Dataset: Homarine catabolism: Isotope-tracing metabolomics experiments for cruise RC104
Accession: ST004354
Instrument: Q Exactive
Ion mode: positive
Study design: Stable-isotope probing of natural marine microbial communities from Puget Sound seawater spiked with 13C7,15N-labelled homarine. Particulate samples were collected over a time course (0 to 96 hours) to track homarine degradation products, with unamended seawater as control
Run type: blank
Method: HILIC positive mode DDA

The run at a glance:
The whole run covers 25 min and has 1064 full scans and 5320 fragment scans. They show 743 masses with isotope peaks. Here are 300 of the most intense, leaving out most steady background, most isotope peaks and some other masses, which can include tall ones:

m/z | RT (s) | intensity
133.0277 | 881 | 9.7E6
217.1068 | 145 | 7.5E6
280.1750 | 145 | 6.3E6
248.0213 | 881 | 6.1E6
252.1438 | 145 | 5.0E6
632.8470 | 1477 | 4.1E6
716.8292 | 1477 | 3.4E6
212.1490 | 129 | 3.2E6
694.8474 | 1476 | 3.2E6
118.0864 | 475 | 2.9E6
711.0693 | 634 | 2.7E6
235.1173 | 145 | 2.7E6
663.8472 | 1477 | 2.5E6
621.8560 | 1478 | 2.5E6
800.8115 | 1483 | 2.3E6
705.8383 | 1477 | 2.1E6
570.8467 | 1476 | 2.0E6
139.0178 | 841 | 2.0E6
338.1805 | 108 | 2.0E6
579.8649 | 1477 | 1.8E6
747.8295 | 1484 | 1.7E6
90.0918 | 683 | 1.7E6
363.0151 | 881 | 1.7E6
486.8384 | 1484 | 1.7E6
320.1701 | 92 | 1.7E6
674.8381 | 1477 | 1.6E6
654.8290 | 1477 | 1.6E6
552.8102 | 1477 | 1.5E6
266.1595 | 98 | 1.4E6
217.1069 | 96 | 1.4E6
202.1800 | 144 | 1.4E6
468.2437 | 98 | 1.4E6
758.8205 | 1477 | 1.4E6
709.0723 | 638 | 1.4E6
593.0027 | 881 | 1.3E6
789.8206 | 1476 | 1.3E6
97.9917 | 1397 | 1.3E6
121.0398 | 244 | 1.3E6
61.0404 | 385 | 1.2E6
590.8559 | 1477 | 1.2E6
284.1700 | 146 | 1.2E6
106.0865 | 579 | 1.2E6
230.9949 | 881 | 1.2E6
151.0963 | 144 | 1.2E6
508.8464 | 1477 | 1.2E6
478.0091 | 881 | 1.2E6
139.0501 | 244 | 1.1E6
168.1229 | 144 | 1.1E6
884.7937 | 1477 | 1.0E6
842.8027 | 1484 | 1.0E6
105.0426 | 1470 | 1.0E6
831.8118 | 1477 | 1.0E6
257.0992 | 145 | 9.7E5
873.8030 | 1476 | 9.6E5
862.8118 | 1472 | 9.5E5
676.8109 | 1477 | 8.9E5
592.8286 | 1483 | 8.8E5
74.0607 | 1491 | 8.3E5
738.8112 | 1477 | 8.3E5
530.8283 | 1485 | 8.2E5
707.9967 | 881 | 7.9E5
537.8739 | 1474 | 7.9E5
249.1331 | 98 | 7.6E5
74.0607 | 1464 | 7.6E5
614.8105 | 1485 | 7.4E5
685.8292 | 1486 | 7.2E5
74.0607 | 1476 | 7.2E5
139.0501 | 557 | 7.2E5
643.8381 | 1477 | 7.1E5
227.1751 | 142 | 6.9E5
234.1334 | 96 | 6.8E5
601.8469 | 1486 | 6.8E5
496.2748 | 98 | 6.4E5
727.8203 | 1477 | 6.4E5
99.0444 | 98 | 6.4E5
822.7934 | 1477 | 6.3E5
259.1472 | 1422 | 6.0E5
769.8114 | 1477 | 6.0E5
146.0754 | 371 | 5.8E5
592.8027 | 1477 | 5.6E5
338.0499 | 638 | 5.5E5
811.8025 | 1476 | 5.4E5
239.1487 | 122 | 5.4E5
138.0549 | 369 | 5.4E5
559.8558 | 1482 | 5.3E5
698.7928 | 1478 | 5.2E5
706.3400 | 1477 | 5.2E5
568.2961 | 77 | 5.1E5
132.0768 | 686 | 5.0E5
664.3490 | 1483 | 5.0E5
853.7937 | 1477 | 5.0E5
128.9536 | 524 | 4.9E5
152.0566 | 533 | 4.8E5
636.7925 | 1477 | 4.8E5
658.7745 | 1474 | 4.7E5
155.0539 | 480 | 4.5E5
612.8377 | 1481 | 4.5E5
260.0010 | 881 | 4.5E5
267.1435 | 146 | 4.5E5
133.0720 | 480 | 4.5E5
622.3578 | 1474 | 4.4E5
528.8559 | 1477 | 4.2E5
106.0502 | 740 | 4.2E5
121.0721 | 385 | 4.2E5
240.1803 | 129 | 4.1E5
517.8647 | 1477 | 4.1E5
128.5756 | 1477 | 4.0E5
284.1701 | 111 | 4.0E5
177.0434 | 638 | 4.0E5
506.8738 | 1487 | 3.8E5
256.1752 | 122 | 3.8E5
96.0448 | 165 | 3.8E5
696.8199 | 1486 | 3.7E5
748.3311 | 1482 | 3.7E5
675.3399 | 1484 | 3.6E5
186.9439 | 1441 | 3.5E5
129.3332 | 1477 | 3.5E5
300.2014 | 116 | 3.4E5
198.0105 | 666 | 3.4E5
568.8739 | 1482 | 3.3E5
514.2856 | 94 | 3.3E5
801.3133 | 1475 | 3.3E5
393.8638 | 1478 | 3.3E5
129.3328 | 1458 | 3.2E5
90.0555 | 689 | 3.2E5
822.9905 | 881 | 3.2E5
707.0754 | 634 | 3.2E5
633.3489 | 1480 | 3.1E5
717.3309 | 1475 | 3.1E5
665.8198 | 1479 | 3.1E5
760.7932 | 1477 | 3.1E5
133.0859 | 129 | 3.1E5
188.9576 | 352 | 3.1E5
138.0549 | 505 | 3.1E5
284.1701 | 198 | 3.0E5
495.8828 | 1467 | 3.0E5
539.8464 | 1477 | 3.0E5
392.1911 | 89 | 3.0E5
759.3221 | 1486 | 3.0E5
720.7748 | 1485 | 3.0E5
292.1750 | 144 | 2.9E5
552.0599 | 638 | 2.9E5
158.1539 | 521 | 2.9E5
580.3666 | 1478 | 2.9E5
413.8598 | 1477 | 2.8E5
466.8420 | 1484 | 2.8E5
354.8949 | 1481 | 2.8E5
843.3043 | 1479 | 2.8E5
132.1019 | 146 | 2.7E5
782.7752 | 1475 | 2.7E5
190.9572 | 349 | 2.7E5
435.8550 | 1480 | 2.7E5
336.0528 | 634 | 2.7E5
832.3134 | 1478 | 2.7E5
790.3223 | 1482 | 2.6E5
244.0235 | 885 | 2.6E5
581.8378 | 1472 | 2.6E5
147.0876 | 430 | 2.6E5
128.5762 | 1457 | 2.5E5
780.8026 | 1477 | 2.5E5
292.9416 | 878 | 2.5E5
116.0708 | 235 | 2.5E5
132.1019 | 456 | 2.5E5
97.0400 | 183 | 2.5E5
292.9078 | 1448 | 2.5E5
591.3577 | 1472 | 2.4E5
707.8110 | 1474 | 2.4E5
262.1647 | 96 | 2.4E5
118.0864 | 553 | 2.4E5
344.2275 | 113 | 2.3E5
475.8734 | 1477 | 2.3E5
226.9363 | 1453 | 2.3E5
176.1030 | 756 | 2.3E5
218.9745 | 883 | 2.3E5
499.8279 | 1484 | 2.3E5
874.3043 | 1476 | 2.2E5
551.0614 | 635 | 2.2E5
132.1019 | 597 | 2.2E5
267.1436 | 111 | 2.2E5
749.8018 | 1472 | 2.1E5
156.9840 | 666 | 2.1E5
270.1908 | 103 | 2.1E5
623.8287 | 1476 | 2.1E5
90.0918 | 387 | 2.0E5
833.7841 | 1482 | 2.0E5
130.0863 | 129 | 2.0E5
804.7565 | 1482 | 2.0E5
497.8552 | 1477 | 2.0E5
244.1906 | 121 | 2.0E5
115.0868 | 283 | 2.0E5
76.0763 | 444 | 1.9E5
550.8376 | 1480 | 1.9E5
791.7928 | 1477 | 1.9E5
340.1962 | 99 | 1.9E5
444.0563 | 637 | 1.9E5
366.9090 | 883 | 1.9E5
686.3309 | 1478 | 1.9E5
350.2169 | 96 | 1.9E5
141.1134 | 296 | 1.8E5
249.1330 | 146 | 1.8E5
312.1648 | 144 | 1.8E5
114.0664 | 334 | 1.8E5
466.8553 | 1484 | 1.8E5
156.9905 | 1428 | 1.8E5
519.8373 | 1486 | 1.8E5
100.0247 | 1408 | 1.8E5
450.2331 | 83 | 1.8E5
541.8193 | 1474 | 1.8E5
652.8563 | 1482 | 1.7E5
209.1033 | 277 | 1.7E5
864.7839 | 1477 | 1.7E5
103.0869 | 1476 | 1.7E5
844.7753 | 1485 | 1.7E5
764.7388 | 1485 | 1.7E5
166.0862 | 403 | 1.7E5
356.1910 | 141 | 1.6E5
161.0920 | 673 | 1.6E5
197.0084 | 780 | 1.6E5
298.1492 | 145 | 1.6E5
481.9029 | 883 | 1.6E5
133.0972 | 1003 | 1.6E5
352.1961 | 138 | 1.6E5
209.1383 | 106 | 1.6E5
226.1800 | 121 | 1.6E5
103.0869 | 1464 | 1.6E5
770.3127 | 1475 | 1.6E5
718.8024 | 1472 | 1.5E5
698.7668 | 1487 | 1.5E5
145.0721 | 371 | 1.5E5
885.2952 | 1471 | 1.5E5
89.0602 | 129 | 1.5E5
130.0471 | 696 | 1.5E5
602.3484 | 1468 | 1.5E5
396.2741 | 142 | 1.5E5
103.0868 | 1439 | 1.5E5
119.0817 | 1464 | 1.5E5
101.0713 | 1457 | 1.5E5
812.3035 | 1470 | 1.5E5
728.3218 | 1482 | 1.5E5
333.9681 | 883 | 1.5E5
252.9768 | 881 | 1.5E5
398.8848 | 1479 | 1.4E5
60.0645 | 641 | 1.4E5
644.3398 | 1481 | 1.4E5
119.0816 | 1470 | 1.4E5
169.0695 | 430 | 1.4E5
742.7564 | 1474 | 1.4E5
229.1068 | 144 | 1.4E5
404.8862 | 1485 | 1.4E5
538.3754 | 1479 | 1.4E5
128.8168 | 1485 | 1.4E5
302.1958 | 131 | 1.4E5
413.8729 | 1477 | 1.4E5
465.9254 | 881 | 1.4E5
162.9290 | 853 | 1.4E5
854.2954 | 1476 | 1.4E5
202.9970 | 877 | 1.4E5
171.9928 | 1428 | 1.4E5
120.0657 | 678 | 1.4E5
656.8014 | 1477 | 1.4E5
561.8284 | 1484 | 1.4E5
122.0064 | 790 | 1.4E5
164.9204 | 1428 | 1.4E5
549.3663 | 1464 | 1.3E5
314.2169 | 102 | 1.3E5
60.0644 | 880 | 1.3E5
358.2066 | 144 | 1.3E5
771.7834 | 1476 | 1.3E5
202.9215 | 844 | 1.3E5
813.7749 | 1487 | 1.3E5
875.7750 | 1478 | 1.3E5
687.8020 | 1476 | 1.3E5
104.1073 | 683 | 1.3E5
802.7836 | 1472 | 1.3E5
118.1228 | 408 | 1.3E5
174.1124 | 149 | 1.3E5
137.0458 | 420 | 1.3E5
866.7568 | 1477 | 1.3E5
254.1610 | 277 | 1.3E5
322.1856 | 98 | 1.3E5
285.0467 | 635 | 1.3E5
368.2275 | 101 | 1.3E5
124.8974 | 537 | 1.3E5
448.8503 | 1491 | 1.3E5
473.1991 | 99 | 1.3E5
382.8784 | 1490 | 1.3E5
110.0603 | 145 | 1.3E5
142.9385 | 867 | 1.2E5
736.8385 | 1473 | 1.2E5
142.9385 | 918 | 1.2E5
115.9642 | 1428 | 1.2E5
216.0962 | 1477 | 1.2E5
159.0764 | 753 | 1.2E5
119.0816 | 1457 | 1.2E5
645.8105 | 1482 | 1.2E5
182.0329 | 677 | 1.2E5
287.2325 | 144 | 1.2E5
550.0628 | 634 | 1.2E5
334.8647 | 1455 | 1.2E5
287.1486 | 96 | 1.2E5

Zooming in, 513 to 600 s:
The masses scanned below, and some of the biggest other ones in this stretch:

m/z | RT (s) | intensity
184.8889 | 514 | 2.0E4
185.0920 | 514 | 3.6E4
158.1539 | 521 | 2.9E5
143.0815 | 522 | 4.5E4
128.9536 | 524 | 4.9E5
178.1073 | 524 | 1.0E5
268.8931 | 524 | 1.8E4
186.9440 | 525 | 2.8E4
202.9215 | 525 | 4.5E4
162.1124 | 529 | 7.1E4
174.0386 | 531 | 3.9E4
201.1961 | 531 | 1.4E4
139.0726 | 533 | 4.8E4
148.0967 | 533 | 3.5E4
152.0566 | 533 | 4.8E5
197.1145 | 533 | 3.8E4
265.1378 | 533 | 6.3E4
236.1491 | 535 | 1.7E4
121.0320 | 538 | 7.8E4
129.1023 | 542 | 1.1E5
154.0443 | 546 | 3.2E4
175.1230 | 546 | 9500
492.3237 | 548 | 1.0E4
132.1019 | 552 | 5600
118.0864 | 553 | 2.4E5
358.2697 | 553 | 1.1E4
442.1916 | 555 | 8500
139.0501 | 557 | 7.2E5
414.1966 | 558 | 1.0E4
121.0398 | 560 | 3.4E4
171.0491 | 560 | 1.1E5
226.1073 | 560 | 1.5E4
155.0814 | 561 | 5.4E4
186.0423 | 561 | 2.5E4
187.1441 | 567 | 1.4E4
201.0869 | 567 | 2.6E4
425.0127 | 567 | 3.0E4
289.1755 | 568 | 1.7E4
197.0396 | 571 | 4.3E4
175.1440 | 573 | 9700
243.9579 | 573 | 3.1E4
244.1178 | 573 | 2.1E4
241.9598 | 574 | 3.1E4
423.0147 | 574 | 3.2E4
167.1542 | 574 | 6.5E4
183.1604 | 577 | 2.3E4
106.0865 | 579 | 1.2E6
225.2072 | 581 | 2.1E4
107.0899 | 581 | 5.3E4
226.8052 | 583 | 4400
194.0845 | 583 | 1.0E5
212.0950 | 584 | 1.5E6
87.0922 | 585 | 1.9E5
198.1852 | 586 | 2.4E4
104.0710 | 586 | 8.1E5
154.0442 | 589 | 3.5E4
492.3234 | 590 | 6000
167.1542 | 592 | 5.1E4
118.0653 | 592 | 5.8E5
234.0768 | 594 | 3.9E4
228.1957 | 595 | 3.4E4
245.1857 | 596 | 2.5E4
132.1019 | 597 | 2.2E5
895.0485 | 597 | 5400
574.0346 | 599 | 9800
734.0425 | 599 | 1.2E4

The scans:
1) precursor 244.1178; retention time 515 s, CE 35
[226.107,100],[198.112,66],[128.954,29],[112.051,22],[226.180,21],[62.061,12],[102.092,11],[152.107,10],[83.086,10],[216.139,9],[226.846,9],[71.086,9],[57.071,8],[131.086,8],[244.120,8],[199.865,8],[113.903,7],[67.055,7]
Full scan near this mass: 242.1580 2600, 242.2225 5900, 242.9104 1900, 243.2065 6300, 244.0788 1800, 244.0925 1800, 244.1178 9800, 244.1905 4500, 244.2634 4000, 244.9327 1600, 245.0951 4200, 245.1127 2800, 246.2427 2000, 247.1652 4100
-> Composition C11H18NO5+; not identified further.
Annotated peaks: 57.071: C4H9+ | 62.061: C2H8NO+ | 67.055: C5H7+ | 71.086: C5H11+ | 83.086: C6H11+ | 102.092: C5H12NO+ | 131.086: C10H11+ | 152.107: C9H14NO+ | 198.112: C10H16NO3+ | 226.107: C11H16NO4+ | 244.120: precursor

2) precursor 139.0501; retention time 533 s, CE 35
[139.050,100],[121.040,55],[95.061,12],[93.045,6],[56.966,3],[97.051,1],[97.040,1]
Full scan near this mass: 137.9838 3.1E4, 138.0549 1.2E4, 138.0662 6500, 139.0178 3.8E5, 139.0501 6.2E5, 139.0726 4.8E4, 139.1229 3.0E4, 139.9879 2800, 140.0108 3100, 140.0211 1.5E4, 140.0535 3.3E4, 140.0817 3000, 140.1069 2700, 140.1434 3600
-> Composition C6H7N2O2+; not identified further.
Annotated peaks: 93.045: C5H5N2+ | 95.061: C5H7N2+ | 121.040: C6H5N2O+ | 139.050: precursor

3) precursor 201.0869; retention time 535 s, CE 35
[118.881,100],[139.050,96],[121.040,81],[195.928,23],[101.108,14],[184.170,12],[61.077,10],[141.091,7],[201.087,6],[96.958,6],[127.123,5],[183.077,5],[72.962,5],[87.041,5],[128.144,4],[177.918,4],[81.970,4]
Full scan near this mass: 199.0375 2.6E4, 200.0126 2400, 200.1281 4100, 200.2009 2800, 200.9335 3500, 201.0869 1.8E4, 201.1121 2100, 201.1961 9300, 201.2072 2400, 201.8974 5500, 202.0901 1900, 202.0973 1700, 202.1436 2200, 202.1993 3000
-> Likely formula C8H12N2O4 ([M+H]+, ion C8H13N2O4+). This scan alone may not settle the call.
Annotated peaks: 61.077: C2H9N2+ | 101.108: C5H13N2+ | 121.040: C6H5N2O+ | 139.050: C6H7N2O2+ | 183.077: C8H11N2O3+ | 201.087: precursor

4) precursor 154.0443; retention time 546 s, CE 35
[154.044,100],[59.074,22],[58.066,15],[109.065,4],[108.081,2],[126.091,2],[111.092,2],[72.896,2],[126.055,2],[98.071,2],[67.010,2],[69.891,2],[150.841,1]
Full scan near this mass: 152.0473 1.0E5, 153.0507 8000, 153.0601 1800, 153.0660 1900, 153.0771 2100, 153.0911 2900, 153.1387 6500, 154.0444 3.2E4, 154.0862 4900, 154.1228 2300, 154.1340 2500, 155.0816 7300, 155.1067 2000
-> Small ions: 109.065 C7H9O+. No formula scored well. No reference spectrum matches.

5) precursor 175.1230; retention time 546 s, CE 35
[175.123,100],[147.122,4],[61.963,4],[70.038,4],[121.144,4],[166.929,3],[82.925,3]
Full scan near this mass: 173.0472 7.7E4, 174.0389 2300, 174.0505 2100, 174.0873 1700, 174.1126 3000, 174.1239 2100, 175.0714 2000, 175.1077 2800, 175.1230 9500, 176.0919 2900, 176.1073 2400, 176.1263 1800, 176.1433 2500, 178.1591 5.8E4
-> Composition C11H15N2+; not identified further. This scan alone may not settle the call.

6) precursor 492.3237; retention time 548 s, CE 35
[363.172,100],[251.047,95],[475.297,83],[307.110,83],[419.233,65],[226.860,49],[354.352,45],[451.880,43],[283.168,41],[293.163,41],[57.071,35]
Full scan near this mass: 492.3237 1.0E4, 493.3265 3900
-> Likely formula C28H43O4P ([M+NH4]+, ion C28H47NO4P+).

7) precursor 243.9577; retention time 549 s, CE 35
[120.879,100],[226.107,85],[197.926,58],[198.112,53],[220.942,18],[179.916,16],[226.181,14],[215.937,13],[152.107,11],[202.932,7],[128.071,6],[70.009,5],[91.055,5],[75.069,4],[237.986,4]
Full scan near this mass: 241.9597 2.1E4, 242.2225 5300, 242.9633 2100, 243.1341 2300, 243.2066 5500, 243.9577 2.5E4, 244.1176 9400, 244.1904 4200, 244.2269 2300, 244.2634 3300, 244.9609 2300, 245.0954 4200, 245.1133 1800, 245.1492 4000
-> Reads as inorganic or metal-containing ion.

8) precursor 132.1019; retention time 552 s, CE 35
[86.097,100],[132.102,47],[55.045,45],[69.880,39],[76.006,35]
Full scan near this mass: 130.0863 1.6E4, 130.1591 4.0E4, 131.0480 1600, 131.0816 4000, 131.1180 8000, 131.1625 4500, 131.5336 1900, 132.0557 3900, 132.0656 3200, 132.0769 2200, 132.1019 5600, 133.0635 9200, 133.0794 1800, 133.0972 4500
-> Likely formula C6H13NO2 ([M+H]+, ion C6H14NO2+). The spectrum may be mixed.

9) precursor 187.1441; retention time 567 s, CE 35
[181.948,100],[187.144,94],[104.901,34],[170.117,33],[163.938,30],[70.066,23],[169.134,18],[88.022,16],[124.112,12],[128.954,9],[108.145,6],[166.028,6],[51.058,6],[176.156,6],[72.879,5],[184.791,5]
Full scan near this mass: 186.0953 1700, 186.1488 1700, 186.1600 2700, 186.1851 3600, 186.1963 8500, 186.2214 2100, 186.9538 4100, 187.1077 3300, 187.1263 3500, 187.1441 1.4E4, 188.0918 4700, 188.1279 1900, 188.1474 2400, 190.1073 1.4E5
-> Ion formula probably C9H19N2O2+.

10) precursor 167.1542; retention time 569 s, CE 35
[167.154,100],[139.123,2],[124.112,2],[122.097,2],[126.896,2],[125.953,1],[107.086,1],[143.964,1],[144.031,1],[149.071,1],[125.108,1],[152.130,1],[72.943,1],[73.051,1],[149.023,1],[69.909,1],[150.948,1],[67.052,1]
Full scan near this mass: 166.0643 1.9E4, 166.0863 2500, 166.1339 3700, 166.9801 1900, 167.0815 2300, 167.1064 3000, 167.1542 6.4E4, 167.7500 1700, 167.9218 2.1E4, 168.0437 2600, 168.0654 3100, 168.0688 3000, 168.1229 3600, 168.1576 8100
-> Ion formula probably C10H19N2+.

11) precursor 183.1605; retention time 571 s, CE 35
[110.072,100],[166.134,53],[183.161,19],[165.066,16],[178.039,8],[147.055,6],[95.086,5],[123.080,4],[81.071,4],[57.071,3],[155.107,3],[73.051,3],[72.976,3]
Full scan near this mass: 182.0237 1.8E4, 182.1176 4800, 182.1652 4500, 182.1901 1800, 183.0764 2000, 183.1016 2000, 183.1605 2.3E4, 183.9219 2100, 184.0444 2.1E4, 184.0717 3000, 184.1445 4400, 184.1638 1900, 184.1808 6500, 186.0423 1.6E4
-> Likely formula C9H18N4 ([M+H]+, ion C9H19N4+).
Annotated peaks: 95.086: C7H11+ | 110.072: C5H8N3+ | 166.134: C9H16N3+ | 183.161: precursor

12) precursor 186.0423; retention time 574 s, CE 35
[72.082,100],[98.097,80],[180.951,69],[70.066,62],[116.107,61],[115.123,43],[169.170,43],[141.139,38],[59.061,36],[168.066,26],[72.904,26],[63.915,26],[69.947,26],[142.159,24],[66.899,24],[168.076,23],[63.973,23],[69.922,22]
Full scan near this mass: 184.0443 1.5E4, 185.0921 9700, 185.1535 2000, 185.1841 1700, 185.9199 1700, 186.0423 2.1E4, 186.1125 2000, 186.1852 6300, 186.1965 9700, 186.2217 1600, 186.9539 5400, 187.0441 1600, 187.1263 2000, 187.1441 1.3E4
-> No formula scored well. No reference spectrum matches.

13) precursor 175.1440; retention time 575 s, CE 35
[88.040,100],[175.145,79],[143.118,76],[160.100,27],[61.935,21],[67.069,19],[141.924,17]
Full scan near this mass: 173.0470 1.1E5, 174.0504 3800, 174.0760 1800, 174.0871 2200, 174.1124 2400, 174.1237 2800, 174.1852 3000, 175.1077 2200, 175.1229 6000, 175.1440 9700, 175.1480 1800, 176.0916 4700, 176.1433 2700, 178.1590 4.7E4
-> Likely formula C8H18N2O2 ([M+H]+, ion C8H19N2O2+). The spectrum may be mixed.
Annotated peaks: 88.040: C3H6NO2+ | 143.118: C7H15N2O+ | 175.145: precursor

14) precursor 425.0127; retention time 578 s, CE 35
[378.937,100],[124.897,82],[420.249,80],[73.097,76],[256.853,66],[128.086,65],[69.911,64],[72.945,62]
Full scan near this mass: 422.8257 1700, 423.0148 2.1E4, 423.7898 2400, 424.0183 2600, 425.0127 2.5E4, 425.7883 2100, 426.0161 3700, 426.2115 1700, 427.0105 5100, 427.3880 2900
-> Reads as inorganic or metal-containing ion.

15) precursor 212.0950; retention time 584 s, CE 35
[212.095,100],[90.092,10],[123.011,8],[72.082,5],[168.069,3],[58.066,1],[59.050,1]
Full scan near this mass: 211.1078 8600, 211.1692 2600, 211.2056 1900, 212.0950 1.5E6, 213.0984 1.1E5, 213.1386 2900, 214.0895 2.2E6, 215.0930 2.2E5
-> Composition C7H18NO4S+; not identified further.
Annotated peaks: 58.066: C3H8N+ | 59.050: C3H7O+ | 72.082: C4H10N+ | 90.092: C4H12NO+ | 123.011: C3H7O3S+ | 168.069: C5H14NO3S+ | 212.095: precursor

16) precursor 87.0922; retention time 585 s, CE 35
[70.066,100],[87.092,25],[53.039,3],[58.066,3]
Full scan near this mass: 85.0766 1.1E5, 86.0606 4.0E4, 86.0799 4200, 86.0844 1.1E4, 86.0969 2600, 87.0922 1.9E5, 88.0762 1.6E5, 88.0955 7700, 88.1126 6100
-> Likely formula C4H10N2 ([M+H]+, ion C4H11N2+).
Annotated peaks: 70.066: C4H8N+ | 87.092: precursor

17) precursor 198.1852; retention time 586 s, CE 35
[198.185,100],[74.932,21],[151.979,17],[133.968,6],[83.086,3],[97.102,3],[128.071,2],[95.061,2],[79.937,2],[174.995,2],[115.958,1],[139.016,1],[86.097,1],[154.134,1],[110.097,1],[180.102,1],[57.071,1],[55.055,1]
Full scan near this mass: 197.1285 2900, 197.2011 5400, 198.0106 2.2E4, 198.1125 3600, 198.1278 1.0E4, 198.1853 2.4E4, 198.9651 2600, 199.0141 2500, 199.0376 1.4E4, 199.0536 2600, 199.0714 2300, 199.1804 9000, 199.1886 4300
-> Ion formula probably C12H24NO+. The spectrum may be mixed.

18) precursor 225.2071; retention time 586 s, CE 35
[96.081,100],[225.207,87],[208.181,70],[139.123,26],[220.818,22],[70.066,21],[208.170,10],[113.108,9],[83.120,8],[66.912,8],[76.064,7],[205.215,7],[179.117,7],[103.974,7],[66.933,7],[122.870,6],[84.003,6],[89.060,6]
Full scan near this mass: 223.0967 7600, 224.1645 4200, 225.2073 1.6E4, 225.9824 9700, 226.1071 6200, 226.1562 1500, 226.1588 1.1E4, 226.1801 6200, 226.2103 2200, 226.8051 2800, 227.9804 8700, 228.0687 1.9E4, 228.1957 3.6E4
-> Likely formula C12H24N4 ([M+H]+, ion C12H25N4+). This scan alone may not settle the call.
Annotated peaks: 70.066: C4H8N+ | 96.081: C6H10N+ | 113.108: C6H13N2+ | 139.123: C8H15N2+ | 208.181: C12H22N3+ | 225.207: precursor
Possible structures for C12H24N4 [M+H]+ (probability): CC1CC2NC(C)NC3NC(C)CC(N1)C23: 19% | 5,12-dimethyl-1,4,8,11-tetrazacyclotetradeca-4,11-diene, CC1=NCCNCCC(C)=NCCNCC1: 12% | CC1CC2NC(C)CC3NC(C)CC(N1)N32: 5% | not listed: 64%

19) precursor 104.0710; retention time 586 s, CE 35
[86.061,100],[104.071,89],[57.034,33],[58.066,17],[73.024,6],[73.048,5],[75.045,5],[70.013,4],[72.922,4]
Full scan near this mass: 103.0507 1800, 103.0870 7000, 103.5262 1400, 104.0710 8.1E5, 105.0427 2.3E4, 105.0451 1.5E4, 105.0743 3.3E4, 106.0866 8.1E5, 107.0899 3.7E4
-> Likely 3-aminoisobutanoic acid, CC(CN)C(=O)O (C4H9NO2, [M+H]+).
Annotated peaks: 57.034: C3H5O+ | 58.066: C3H8N+ | 75.045: C3H7O2+ | 86.061: C4H8NO+ | 104.071: precursor
Possible structures for C4H9NO2 [M+H]+ (probability): 3-aminoisobutanoic acid, CC(CN)C(=O)O: 79% | not listed: 21%

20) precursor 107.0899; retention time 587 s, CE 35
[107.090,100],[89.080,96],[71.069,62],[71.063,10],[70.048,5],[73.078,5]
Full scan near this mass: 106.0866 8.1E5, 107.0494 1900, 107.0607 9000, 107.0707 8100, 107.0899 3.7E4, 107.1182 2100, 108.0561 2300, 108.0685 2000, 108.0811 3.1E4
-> Losses from the precursor: H2O to 89.080, 2 H2O to 71.069. No formula scored well. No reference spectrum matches.

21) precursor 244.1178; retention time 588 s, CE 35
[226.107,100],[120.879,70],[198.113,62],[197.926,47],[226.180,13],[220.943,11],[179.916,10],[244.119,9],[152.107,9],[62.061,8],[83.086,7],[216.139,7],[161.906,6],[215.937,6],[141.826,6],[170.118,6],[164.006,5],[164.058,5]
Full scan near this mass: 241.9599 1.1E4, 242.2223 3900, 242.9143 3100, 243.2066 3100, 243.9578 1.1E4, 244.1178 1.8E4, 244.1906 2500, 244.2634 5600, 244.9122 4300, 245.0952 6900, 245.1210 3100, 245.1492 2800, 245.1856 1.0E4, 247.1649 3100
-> Ion formula probably C11H18NO5+. The spectrum may be mixed.
Annotated peaks: 62.061: C2H8NO+ | 83.086: C6H11+ | 152.107: C9H14NO+ | 170.118: C9H16NO2+ | 198.113: C10H16NO3+ | 226.107: C11H16NO4+ | 244.119: precursor

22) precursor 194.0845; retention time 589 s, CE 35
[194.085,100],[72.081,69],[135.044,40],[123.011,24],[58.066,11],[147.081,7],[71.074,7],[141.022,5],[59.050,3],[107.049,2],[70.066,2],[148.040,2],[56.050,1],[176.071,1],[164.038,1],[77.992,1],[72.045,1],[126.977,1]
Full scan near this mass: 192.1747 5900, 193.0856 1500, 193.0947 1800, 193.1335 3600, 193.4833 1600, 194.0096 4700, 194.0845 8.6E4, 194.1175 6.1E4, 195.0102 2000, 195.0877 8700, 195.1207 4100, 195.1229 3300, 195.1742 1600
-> Ion formula probably C7H16NO3S+.
Annotated peaks: 58.066: C3H8N+ | 72.081: C4H10N+ | 123.011: C3H7O3S+ | 194.085: precursor

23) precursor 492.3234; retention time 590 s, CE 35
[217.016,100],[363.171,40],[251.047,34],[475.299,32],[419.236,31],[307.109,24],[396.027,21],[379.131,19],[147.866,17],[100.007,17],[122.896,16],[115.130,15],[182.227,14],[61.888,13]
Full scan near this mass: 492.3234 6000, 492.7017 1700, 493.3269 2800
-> Ion formula probably C28H47NO4P+. This spectrum alone may not be enough to confirm it.

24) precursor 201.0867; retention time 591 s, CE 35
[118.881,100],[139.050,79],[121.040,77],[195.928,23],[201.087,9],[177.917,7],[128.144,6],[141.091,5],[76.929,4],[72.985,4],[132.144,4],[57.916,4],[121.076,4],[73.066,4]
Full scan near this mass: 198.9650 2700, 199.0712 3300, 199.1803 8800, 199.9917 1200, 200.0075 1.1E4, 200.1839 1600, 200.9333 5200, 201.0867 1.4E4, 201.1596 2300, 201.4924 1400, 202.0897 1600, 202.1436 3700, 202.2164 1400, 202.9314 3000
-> Ion formula probably C8H13N2O4+. Another ion of the same compound would help confirm this.
Annotated peaks: 121.040: C6H5N2O+ | 139.050: C6H7N2O2+ | 201.087: precursor

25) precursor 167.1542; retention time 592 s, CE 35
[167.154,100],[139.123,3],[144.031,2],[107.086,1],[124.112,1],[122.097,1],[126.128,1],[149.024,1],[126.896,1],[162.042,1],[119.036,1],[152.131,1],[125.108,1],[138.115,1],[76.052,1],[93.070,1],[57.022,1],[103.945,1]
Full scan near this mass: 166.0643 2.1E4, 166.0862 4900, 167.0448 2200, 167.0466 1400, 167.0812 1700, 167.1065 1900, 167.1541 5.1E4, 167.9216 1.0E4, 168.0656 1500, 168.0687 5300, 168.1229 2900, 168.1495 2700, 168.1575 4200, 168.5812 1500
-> Ion formula probably C10H19N2+.
Annotated peaks: 93.070: C7H9+ | 107.086: C8H11+ | 122.097: C8H12N+ | 124.112: C8H14N+ | 125.108: C7H13N2+ | 126.128: C8H16N+ | 139.123: C8H15N2+ | 167.154: precursor

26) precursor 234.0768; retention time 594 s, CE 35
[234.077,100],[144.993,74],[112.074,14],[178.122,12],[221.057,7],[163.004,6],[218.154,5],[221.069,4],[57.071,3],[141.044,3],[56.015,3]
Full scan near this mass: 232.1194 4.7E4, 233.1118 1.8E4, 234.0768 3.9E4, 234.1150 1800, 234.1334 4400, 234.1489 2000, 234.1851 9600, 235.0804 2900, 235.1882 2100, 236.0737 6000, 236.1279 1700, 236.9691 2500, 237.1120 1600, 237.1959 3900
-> [M+Na]+ of C7H17NO4S; best candidate, uncertain: C[N+](C)(CCO)CCCS(=O)(=O)[O-].
Annotated peaks: 57.071: C4H9+ | 112.074: C4H11NNaO+ | 144.993: C3H6NaO3S+ | 163.004: C3H8NaO4S+ | 234.077: precursor
Possible structures for C7H17NO4S [M+Na]+ (probability): C[N+](C)(CCO)CCCS(=O)(=O)[O-]: 53% | not listed: 47%

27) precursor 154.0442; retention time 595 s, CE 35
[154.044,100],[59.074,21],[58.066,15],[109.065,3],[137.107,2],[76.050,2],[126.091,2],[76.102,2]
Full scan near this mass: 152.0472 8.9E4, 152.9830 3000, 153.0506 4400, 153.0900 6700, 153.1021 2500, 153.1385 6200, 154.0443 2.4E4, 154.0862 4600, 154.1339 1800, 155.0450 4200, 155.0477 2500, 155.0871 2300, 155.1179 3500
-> Small ions: 109.065 C7H9O+. No formula scored well. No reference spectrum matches.

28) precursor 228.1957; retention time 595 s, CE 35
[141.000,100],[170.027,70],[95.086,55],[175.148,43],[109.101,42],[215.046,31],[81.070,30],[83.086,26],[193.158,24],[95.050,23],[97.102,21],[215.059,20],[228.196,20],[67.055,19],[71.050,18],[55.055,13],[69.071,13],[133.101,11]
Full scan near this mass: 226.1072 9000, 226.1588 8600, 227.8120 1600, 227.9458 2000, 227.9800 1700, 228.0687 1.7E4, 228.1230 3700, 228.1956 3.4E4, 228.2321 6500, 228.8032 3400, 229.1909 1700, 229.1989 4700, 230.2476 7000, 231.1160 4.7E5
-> Composition C13H26NO2+; not identified further.
Annotated peaks: 55.055: C4H7+ | 67.055: C5H7+ | 69.071: C5H9+ | 71.050: C4H7O+ | 81.070: C6H9+ | 83.086: C6H11+ | 95.050: C6H7O+ | 95.086: C7H11+ | 97.102: C7H13+ | 109.101: C8H13+ | 133.101: C10H13+ | 175.148: C13H19+ | 193.158: C13H21O+ | 228.196: precursor

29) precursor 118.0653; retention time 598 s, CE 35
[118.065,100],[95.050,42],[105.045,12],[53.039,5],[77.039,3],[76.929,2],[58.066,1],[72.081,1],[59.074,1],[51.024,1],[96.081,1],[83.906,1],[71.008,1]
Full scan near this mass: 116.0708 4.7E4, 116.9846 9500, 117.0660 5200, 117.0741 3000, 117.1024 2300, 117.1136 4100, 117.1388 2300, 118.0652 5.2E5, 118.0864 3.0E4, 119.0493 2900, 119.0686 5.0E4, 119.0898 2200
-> Ion formula probably C8H8N+.

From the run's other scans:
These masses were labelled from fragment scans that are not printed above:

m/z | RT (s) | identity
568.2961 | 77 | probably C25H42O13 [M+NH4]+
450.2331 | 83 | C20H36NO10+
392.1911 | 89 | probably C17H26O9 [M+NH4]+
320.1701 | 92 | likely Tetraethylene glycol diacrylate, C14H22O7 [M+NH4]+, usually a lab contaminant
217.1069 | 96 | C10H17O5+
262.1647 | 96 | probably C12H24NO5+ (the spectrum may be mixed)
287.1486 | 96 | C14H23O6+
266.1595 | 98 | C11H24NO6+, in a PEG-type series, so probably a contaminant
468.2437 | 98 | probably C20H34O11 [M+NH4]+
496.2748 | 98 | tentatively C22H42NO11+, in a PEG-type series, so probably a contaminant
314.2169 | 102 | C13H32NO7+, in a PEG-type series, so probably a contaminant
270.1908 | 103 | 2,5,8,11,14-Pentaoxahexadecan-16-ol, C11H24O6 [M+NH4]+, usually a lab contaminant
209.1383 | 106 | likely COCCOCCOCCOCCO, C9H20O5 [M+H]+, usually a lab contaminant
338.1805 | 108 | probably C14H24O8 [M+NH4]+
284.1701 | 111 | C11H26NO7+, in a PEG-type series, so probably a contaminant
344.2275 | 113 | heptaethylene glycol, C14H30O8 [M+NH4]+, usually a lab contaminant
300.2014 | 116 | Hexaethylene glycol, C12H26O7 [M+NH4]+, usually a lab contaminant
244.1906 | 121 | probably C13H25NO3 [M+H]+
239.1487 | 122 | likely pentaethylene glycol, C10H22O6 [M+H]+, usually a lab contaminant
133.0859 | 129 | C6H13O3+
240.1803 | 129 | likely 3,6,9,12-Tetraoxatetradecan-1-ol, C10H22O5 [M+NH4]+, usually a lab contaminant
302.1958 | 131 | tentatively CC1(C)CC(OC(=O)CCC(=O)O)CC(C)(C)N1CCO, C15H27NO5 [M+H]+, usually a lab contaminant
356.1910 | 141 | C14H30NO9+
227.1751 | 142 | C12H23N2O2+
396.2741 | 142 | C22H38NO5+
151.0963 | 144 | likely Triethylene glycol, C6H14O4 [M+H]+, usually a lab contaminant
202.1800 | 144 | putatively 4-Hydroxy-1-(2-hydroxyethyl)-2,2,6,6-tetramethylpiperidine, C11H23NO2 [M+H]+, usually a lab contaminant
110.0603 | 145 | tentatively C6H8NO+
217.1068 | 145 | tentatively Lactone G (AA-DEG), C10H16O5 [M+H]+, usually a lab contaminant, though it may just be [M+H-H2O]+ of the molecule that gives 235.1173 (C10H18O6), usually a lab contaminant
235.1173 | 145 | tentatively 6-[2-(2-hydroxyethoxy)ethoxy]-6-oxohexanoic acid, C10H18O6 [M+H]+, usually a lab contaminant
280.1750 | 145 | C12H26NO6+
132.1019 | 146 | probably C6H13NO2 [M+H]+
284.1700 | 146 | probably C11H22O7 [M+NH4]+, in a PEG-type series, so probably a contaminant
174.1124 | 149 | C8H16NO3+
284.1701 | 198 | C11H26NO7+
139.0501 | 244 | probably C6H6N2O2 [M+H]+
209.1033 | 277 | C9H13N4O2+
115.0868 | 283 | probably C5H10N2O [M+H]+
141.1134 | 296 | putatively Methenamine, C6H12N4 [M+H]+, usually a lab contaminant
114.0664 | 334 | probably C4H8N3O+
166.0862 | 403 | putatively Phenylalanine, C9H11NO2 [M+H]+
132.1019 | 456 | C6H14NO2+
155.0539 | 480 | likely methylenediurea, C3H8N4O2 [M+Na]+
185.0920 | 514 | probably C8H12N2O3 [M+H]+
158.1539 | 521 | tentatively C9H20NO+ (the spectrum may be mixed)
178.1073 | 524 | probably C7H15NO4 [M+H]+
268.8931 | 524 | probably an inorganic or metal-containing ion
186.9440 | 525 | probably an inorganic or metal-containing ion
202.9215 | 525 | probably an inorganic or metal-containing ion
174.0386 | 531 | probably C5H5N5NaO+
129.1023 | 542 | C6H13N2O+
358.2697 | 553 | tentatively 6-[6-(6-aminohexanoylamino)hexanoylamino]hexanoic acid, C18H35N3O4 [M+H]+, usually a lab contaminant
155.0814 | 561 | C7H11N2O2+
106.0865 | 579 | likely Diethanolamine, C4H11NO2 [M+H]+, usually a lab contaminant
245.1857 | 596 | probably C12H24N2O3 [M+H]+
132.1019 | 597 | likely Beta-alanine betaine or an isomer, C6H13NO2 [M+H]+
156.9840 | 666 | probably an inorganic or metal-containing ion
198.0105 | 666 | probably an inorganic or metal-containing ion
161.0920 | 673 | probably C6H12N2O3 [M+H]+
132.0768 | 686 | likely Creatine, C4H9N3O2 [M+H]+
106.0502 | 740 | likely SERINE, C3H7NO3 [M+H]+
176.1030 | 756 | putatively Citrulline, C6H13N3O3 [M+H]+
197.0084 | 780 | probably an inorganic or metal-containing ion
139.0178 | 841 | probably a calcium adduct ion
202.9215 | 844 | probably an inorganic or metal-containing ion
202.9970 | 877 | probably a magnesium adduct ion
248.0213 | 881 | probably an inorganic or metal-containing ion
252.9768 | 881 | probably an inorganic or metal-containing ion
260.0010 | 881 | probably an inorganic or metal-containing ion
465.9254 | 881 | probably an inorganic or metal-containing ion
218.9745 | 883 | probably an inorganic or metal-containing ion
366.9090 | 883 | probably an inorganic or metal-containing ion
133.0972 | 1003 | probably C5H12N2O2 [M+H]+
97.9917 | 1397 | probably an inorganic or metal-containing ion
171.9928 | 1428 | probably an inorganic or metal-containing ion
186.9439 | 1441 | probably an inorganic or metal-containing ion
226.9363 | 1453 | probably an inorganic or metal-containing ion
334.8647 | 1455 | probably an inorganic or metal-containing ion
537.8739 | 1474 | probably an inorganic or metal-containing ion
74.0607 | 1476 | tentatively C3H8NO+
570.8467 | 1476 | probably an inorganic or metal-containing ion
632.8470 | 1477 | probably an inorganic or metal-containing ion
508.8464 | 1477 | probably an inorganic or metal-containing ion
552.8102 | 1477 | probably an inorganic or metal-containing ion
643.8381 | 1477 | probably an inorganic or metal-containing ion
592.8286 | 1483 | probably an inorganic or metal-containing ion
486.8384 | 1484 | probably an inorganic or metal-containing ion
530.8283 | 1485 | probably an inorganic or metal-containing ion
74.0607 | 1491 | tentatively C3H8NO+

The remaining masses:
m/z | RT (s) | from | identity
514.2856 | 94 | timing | probably [2M+NH4]+ of the molecule that gives 266.1595 (C11H20O6), in a PEG-type series, so probably a contaminant
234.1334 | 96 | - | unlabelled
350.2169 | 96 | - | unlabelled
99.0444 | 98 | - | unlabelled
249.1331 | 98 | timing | probably [M+H]+ of the molecule that gives 266.1595 (C11H20O6), in a PEG-type series, so probably a contaminant
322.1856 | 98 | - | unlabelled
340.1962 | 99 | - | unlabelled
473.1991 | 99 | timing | probably [M+Na]+ of the molecule that gives 468.2437 (C20H34O11)
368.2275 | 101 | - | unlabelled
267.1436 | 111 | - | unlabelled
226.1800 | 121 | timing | probably [M+H-H2O]+ of the molecule that gives 244.1906 (C13H25NO3)
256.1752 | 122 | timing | probably [M+NH4]+ of the molecule that gives 239.1487 (likely pentaethylene glycol), usually a lab contaminant
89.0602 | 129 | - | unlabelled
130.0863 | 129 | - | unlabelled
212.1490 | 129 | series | likely an ethoxylated polymer, one of a series 44.026 Da apart in neutral mass
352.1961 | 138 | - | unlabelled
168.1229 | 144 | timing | probably [M+NH4]+ of the molecule that gives 151.0963 (likely Triethylene glycol), usually a lab contaminant
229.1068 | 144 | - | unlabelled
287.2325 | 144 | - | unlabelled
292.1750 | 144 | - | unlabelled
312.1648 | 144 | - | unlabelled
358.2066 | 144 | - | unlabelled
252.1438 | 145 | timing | probably [M+NH4]+ of the molecule that gives 235.1173 (C10H18O6), usually a lab contaminant
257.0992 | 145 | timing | probably [M+Na]+ of the molecule that gives 235.1173 (C10H18O6), usually a lab contaminant
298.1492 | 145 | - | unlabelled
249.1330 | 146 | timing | probably [M+H-H2O]+ of the molecule that gives 284.1700 (C11H22O7), in a PEG-type series, so probably a contaminant
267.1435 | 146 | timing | probably [M+H]+ of the molecule that gives 284.1700 (C11H22O7), in a PEG-type series, so probably a contaminant
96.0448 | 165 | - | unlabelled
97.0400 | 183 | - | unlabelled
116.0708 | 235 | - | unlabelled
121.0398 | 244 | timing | probably [M+H-H2O]+ of the molecule that gives 139.0501 (C6H6N2O2)
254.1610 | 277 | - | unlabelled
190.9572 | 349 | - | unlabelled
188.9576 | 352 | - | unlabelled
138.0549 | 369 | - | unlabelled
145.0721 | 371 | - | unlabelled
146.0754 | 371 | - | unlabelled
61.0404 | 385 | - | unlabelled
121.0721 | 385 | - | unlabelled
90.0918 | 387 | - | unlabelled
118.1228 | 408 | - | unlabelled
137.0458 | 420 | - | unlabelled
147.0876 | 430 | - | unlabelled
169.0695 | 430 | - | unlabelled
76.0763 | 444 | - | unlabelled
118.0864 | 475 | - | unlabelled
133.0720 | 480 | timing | probably [M+H]+ of the molecule that gives 155.0539 (likely methylenediurea)
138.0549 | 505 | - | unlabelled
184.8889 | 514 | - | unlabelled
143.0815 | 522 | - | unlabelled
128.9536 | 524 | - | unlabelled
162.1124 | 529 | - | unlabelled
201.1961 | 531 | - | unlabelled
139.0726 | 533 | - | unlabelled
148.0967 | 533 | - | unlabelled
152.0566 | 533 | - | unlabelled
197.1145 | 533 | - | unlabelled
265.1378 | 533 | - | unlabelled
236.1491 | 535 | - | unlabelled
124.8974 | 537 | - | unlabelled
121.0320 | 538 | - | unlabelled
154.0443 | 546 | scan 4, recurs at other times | unlabelled (perhaps background, or a peak's tail)
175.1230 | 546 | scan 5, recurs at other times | probably C11H15N2+ (perhaps background, or a peak's tail)
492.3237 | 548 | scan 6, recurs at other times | probably C28H43O4P [M+NH4]+ (perhaps background, or a peak's tail)
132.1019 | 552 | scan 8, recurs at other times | probably C6H13NO2 [M+H]+ (the spectrum may be mixed) (perhaps background, or a peak's tail)
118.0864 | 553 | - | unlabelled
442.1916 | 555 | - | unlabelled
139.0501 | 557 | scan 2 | C6H7N2O2+
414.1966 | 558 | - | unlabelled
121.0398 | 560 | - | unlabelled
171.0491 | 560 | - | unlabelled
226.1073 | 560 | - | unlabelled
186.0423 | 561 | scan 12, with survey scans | probably an isotope peak of 184.0443
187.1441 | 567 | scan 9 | tentatively C9H19N2O2+
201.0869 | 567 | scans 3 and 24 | probably C8H12N2O4 [M+H]+
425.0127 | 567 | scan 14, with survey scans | probably an isotope peak of 423.0147
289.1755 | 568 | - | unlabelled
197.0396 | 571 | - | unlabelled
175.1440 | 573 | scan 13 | probably C8H18N2O2 [M+H]+ (the spectrum may be mixed)
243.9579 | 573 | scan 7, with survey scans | probably an isotope peak of 241.9598
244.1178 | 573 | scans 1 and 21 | C11H18NO5+
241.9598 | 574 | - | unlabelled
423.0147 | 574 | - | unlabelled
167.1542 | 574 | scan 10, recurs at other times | tentatively C10H19N2+ (perhaps background, or a peak's tail)
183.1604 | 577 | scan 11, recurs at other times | probably C9H18N4 [M+H]+ (perhaps background, or a peak's tail)
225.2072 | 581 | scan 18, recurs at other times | probably C12H24N4 [M+H]+ (perhaps background, or a peak's tail)
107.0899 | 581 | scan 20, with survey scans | probably an isotope peak of 106.0865
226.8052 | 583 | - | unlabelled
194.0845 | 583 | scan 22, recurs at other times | tentatively C7H16NO3S+ (perhaps background, or a peak's tail)
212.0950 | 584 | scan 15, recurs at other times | C7H18NO4S+ (perhaps background, or a peak's tail)
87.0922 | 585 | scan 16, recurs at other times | probably C4H10N2 [M+H]+ (perhaps background, or a peak's tail)
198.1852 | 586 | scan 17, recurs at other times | tentatively C12H24NO+ (the spectrum may be mixed) (perhaps background, or a peak's tail)
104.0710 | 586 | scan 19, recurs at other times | likely 3-aminoisobutanoic acid, C4H9NO2 [M+H]+ (perhaps background, or a peak's tail)
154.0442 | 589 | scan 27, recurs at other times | unlabelled (perhaps background, or a peak's tail)
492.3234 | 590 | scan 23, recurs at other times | tentatively C28H47NO4P+ (perhaps background, or a peak's tail)
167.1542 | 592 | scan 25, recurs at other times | tentatively C10H19N2+ (perhaps background, or a peak's tail)
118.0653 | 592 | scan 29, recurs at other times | tentatively C8H8N+ (perhaps background, or a peak's tail)
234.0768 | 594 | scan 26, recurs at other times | tentatively C[N+](C)(CCO)CCCS(=O)(=O)[O-], C7H17NO4S [M+Na]+, usually a lab contaminant (perhaps background, or a peak's tail)
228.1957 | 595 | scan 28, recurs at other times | C13H26NO2+ (perhaps background, or a peak's tail)
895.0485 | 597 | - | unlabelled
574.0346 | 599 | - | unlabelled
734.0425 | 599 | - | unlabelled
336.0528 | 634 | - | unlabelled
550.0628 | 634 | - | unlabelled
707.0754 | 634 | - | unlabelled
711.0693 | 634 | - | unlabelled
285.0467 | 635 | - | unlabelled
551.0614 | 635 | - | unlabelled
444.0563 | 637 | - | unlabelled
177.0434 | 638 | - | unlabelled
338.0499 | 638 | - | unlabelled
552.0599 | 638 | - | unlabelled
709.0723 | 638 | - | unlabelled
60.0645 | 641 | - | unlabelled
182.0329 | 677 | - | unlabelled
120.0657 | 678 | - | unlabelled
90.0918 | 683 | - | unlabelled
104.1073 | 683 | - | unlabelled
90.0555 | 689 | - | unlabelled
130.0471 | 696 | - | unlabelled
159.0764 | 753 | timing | probably [M+H-NH3]+ of the molecule that gives 176.1030 (putatively Citrulline)
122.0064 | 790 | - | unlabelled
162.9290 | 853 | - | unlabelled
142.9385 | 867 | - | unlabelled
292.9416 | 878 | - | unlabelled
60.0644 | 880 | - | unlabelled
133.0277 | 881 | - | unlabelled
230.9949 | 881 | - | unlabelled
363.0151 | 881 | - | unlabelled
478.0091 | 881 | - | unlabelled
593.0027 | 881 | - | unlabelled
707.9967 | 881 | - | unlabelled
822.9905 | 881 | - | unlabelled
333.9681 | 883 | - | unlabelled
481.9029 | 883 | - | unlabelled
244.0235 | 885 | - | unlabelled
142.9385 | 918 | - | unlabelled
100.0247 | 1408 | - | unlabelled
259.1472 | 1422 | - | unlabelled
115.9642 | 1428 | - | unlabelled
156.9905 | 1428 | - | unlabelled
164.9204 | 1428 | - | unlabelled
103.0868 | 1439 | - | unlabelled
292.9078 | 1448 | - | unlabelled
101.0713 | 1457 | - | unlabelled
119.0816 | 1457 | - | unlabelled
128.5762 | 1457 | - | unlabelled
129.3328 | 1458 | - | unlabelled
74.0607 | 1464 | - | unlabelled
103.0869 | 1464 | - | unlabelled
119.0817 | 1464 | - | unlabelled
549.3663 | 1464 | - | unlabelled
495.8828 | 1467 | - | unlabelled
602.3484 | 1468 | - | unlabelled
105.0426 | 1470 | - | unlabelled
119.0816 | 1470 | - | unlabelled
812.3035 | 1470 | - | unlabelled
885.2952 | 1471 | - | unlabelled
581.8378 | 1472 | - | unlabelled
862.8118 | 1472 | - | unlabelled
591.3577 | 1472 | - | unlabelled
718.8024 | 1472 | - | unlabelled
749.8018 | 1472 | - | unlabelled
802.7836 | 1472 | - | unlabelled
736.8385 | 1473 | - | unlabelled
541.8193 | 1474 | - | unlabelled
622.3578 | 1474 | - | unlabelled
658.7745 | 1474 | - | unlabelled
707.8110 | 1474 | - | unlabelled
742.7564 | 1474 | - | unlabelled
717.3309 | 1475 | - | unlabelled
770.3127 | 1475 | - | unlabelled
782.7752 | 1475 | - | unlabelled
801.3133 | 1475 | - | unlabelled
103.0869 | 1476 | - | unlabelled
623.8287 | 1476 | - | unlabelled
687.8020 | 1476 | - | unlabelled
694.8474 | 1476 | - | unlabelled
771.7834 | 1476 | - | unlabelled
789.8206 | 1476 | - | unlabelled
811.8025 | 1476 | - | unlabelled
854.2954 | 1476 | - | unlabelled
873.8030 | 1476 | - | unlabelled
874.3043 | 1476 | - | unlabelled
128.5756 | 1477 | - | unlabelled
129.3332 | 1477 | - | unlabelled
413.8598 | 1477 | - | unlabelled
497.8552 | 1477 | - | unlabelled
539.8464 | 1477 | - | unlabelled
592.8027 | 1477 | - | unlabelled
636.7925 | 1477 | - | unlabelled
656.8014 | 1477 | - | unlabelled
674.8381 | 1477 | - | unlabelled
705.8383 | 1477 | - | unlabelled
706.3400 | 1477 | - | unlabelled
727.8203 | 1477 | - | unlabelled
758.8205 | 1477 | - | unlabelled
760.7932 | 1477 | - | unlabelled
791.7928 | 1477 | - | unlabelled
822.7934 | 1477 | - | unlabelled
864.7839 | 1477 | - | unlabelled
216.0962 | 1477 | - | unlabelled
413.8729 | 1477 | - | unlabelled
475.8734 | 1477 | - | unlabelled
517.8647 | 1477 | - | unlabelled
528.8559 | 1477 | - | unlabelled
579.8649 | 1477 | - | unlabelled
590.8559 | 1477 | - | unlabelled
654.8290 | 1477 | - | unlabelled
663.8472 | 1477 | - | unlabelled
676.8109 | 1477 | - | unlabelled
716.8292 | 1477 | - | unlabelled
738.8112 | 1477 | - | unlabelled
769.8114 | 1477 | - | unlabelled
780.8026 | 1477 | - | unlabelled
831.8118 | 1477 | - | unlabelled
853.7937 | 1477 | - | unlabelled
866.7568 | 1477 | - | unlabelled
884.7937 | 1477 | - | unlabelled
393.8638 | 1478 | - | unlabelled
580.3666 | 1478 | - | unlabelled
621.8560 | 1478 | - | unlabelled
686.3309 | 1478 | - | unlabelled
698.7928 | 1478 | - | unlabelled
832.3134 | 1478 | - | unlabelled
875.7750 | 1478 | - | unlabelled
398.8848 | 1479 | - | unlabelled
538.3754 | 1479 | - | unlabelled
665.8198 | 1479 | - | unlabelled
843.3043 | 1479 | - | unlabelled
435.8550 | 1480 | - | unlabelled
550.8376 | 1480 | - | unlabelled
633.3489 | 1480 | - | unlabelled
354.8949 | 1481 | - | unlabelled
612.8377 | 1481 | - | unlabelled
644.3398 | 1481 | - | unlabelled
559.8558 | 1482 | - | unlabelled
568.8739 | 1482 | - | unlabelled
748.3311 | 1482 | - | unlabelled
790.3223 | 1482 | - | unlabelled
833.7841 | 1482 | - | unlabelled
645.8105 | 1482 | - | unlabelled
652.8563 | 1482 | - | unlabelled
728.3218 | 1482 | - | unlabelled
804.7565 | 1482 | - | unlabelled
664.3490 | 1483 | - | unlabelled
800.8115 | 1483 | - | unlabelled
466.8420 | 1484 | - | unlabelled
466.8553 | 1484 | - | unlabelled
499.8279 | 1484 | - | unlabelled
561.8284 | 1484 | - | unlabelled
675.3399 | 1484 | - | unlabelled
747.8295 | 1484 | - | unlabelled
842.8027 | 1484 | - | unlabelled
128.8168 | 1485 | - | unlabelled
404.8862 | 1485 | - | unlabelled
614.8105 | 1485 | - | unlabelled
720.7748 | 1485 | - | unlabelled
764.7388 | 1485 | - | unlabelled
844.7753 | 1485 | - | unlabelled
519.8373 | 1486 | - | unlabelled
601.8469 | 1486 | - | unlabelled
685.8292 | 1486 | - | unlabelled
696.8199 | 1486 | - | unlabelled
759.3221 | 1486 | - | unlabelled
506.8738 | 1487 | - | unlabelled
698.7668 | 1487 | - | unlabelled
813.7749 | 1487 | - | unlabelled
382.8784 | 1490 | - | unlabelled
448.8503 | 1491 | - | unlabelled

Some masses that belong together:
- At 98 s, 2 masses probably come from one molecule, C20H34O11: 468.2437 [M+NH4]+ and 473.1991 [M+Na]+.
- At 98 s, 3 masses probably come from one molecule, C11H20O6, in a PEG-type series, so probably a contaminant: 266.1595 [M+NH4]+, 249.1331 [M+H]+ and 514.2856 [2M+NH4]+.
- At 121 s, 2 masses probably come from one molecule, C13H25NO3: 244.1906 [M+H]+ and 226.1800 [M+H-H2O]+.
- At 122 s, 2 masses probably come from one molecule, likely pentaethylene glycol (C10H22O6), usually a lab contaminant: 239.1487 [M+H]+ and 256.1752 [M+NH4]+.
- At 144 s, 2 masses probably come from one molecule, likely Triethylene glycol (C6H14O4), usually a lab contaminant: 151.0963 [M+H]+ and 168.1229 [M+NH4]+.
- At 145 s, 3 masses probably come from one molecule, tentatively 6-[2-(2-hydroxyethoxy)ethoxy]-6-oxohexanoic acid (C10H18O6), usually a lab contaminant: 235.1173 [M+H]+, 257.0992 [M+Na]+ and 252.1438 [M+NH4]+.
- At 146 s, 3 masses probably come from one molecule, C11H22O7, in a PEG-type series, so probably a contaminant: 284.1700 [M+NH4]+, 267.1435 [M+H]+ and 249.1330 [M+H-H2O]+.
- At 244 s, 2 masses probably come from one molecule, C6H6N2O2: 139.0501 [M+H]+ and 121.0398 [M+H-H2O]+.
- At 480 s, 2 masses probably come from one molecule, likely methylenediurea (C3H8N4O2): 155.0539 [M+Na]+ and 133.0720 [M+H]+.
- At 756 s, 2 masses probably come from one molecule, putatively Citrulline (C6H13N3O3): 176.1030 [M+H]+ and 159.0764 [M+H-NH3]+.